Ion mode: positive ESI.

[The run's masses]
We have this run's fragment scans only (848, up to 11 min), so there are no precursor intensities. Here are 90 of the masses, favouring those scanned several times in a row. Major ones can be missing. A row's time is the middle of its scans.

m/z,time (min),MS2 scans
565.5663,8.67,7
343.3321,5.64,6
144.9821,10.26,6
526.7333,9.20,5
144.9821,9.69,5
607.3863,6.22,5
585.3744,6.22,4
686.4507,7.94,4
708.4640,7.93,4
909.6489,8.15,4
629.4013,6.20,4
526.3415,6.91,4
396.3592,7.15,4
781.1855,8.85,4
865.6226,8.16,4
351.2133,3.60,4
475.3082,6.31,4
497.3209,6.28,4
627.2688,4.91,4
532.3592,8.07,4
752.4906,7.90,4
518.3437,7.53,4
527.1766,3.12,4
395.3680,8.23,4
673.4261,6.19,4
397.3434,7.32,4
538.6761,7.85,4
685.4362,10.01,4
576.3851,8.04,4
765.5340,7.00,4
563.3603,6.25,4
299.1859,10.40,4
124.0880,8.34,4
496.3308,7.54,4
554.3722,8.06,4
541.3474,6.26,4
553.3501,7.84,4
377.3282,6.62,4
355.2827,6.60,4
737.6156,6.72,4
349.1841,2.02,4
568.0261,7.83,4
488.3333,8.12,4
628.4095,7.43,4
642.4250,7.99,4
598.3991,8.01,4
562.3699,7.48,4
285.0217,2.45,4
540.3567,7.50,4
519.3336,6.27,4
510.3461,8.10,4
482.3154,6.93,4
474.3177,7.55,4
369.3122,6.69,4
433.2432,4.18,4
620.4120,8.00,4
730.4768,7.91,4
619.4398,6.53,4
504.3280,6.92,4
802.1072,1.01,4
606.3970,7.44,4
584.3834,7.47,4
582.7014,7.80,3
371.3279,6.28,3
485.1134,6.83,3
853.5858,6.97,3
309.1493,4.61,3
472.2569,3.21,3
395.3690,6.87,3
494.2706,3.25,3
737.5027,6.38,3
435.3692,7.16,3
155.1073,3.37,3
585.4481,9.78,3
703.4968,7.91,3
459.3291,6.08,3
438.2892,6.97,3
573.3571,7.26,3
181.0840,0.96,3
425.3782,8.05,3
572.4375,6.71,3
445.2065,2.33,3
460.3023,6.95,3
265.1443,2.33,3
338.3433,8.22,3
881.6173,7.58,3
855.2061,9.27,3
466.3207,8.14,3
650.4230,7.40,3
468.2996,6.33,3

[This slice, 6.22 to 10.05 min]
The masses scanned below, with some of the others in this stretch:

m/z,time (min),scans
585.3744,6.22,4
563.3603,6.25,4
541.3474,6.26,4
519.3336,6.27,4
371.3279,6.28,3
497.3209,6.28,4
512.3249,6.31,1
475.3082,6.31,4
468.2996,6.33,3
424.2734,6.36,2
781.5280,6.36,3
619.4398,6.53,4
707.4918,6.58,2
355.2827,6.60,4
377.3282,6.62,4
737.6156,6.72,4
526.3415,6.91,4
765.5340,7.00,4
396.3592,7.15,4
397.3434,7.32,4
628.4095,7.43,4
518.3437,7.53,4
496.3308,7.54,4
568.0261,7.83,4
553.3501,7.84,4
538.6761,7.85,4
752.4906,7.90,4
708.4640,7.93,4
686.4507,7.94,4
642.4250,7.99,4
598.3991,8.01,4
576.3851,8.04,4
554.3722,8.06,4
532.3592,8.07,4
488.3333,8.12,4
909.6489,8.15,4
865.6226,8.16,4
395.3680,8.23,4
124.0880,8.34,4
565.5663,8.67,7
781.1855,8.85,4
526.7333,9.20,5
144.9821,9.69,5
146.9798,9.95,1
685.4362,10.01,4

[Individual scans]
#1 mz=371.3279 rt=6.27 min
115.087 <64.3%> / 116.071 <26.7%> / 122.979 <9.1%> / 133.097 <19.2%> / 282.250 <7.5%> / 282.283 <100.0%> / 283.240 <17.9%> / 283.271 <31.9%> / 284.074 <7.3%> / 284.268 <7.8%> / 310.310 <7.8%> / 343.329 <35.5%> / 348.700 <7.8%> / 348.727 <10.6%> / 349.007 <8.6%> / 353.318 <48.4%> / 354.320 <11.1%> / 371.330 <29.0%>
Tentative composition C21H43N2O3+. This scan alone may not settle the call.

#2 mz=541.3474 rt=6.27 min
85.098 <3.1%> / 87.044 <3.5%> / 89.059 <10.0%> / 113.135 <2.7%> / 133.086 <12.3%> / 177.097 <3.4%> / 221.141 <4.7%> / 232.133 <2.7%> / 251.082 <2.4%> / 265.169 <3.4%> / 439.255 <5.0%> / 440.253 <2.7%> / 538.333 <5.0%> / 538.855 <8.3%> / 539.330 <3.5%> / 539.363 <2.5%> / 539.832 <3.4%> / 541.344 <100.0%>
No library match. No formula scored well. Low-mass fragments fit 133.086 C6H13O3+, 87.044 C4H7O2+. Often a marker: 133.086 (polyethylene glycol unit); isomers are possible.

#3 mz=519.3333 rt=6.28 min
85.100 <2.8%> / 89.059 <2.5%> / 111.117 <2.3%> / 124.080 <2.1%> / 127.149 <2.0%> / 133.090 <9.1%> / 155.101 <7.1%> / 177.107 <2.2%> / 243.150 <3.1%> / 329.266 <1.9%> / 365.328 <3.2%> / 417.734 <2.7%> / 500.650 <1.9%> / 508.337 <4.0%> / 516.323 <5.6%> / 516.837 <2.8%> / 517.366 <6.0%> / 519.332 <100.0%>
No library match. No formula scored well. Low-mass fragments fit 111.117 C8H15+.

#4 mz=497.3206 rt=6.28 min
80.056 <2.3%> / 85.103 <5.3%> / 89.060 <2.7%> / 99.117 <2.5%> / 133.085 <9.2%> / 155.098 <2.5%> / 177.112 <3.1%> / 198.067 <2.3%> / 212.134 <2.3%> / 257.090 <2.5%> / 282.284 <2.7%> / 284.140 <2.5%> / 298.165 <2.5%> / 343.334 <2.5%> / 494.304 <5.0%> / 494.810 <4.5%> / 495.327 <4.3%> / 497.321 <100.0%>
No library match. No formula scored well. Low-mass fragments fit 99.117 C7H15+, 89.060 C4H9O2+. Often a marker: 89.060 (polyethylene glycol unit); isomers are possible.

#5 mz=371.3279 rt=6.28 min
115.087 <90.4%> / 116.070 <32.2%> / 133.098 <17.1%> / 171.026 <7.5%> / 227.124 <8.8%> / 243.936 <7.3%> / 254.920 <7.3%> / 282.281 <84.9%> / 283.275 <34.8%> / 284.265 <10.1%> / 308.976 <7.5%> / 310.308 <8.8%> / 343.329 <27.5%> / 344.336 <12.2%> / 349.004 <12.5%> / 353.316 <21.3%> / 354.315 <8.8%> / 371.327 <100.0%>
Tentative composition C21H43N2O3+. This scan alone may not settle the call.

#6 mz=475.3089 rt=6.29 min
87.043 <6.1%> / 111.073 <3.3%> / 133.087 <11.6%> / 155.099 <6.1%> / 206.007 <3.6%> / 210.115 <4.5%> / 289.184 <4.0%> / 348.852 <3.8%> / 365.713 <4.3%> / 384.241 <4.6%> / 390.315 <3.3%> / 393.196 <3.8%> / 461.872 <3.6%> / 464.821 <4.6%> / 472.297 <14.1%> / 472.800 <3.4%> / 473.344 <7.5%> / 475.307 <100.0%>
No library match. No formula scored well. Low-mass fragments fit 87.043 C4H7O2+.

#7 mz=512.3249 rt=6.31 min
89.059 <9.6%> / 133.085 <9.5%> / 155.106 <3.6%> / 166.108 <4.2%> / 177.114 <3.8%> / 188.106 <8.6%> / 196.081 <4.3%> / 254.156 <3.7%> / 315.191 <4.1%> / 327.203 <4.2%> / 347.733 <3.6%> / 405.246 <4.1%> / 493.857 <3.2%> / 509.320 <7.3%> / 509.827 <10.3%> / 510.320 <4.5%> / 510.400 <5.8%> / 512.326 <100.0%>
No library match. No formula scored well. Low-mass fragments fit 155.106 C9H15O2+, 89.059 C4H9O2+. Often a marker: 89.059 (polyethylene glycol unit); isomers are possible.

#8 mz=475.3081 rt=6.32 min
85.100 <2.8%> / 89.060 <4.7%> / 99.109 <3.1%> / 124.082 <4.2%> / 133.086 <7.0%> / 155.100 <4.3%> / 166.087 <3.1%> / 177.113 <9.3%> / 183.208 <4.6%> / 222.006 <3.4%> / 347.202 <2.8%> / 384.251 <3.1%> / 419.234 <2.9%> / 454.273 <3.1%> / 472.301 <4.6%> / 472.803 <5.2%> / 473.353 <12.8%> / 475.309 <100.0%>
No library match. No formula scored well. Low-mass fragments fit 133.086 C6H13O3+, 89.060 C4H9O2+, 85.100 C6H13+. Often a marker: 133.086 (polyethylene glycol unit), 89.060 (polyethylene glycol unit); isomers are possible.

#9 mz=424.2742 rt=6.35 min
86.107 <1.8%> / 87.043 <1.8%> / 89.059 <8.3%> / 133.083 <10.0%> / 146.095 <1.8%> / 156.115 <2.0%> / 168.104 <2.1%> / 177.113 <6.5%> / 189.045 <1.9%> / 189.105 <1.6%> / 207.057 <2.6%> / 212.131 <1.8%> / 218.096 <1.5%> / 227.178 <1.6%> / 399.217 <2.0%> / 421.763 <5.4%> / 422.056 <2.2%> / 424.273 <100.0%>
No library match. No formula scored well. Low-mass fragments fit 89.059 C4H9O2+. Often a marker: 89.059 (polyethylene glycol unit); isomers are possible.

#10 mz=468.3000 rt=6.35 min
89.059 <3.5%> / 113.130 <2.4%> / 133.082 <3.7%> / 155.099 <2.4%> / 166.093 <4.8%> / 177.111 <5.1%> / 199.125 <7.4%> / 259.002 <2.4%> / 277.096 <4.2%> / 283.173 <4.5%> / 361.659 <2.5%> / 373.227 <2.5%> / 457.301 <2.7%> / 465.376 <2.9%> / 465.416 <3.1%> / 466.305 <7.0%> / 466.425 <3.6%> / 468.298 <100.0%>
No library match. No formula scored well. Low-mass fragments fit 89.059 C4H9O2+. Often a marker: 89.059 (polyethylene glycol unit); isomers are possible.

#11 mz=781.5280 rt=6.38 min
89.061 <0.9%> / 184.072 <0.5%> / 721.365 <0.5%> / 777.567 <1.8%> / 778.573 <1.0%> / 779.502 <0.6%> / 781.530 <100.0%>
Tentative composition C38H78NaO14+. This ion alone may not settle the call.

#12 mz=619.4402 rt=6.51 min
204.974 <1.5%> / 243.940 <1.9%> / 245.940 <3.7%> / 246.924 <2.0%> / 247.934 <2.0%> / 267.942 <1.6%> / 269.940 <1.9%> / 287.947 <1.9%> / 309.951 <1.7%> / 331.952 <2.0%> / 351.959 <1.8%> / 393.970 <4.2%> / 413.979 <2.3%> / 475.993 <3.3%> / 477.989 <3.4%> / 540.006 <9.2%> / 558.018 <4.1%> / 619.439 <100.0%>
Tentative composition C31H64NaO10+. This ion alone may not settle the call.

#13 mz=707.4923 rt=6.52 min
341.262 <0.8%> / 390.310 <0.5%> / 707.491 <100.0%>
Tentative composition C46H69NaO2P+. This scan alone may not settle the call.

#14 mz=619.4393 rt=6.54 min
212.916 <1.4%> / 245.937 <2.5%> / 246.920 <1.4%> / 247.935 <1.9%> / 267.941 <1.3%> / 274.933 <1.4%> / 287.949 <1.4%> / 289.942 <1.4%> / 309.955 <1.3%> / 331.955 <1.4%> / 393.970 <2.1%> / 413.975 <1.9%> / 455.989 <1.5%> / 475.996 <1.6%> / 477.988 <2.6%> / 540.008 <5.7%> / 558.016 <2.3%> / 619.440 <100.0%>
Tentative composition C31H64NaO10+. This ion alone may not settle the call.

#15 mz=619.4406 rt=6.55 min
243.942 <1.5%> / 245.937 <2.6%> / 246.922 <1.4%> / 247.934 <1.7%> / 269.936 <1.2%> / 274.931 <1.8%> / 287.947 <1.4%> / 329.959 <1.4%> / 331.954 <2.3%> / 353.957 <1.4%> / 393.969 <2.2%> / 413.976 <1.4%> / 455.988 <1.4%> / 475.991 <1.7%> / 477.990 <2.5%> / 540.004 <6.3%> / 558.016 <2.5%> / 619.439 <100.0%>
Tentative composition C31H64NaO10+. This ion alone may not settle the call.

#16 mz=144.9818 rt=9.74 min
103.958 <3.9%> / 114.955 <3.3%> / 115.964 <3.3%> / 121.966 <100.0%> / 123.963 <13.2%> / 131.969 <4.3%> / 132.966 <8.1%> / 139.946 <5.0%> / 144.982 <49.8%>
Reads as inorganic or metal-containing ion. (p = 0.80)

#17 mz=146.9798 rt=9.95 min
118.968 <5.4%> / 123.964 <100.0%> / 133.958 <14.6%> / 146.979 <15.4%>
Reads as inorganic or metal-containing ion. (p = 0.80)

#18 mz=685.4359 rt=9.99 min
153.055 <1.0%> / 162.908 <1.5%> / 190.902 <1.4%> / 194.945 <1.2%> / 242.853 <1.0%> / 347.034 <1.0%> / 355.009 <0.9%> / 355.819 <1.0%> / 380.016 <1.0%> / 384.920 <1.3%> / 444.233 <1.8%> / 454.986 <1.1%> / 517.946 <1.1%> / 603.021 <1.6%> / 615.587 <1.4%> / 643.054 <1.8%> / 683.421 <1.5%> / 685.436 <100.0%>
Composition C42H63NaO4P+; not identified further. This ion alone may not settle the call.

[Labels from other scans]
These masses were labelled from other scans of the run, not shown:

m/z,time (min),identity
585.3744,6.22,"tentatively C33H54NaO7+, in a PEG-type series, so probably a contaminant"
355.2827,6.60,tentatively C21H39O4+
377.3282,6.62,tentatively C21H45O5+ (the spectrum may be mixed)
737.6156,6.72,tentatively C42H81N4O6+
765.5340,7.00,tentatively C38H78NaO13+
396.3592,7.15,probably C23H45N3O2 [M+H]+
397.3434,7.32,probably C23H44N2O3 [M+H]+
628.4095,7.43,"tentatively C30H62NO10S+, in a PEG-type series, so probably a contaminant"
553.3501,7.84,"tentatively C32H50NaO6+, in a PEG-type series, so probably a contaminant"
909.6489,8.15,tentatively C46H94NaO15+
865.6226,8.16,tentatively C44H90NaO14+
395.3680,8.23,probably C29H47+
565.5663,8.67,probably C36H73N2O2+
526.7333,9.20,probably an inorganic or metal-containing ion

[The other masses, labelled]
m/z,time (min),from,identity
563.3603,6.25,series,"probably a PEG-type polymer or detergent, in a series with steps of C2H4O"
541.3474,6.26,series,"probably a PEG-type polymer or detergent, in a series with steps of C2H4O"
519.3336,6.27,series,"probably a PEG-type polymer or detergent, in a series with steps of C2H4O"
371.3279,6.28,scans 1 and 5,tentatively C21H43N2O3+
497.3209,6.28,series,"probably a PEG-type polymer or detergent, in a series with steps of C2H4O"
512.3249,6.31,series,"probably a PEG-type polymer or detergent, in a series with steps of C2H4O"
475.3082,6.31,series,"probably a PEG-type polymer or detergent, in a series with steps of C2H4O"
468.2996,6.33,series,"probably a PEG-type polymer or detergent, in a series with steps of C2H4O"
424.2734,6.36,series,"probably a PEG-type polymer or detergent, in a series with steps of C2H4O"
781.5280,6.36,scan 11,tentatively C38H78NaO14+
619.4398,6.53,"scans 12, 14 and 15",tentatively C31H64NaO10+
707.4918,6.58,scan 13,tentatively C46H69NaO2P+
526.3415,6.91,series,"probably a PEG-type polymer or detergent, in a series with steps of C2H4O"
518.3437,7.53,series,"probably a PEG-type polymer or detergent, in a series with steps of C2H4O"
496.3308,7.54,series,"probably a PEG-type polymer or detergent, in a series with steps of C2H4O"
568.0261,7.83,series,"probably a PEG-type polymer or detergent, in a series with steps of C2H4O"
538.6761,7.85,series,"probably a PEG-type polymer or detergent, in a series with steps of C2H4O"
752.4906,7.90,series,"probably a PEG-type polymer or detergent, in a series with steps of C2H4O"
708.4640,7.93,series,"probably a PEG-type polymer or detergent, in a series with steps of C2H4O"
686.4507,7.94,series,"probably a PEG-type polymer or detergent, in a series with steps of C2H4O"
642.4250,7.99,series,"probably a PEG-type polymer or detergent, in a series with steps of C2H4O"
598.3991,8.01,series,"probably a PEG-type polymer or detergent, in a series with steps of C2H4O"
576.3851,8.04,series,"probably a PEG-type polymer or detergent, in a series with steps of C2H4O"
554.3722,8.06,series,"probably a PEG-type polymer or detergent, in a series with steps of C2H4O"
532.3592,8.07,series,"probably a PEG-type polymer or detergent, in a series with steps of C2H4O"
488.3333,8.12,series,"probably a PEG-type polymer or detergent, in a series with steps of C2H4O"
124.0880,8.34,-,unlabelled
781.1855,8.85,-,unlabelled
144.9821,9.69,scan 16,probably an inorganic or metal-containing ion
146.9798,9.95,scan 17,probably an inorganic or metal-containing ion
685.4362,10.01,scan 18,probably C42H63NaO4P+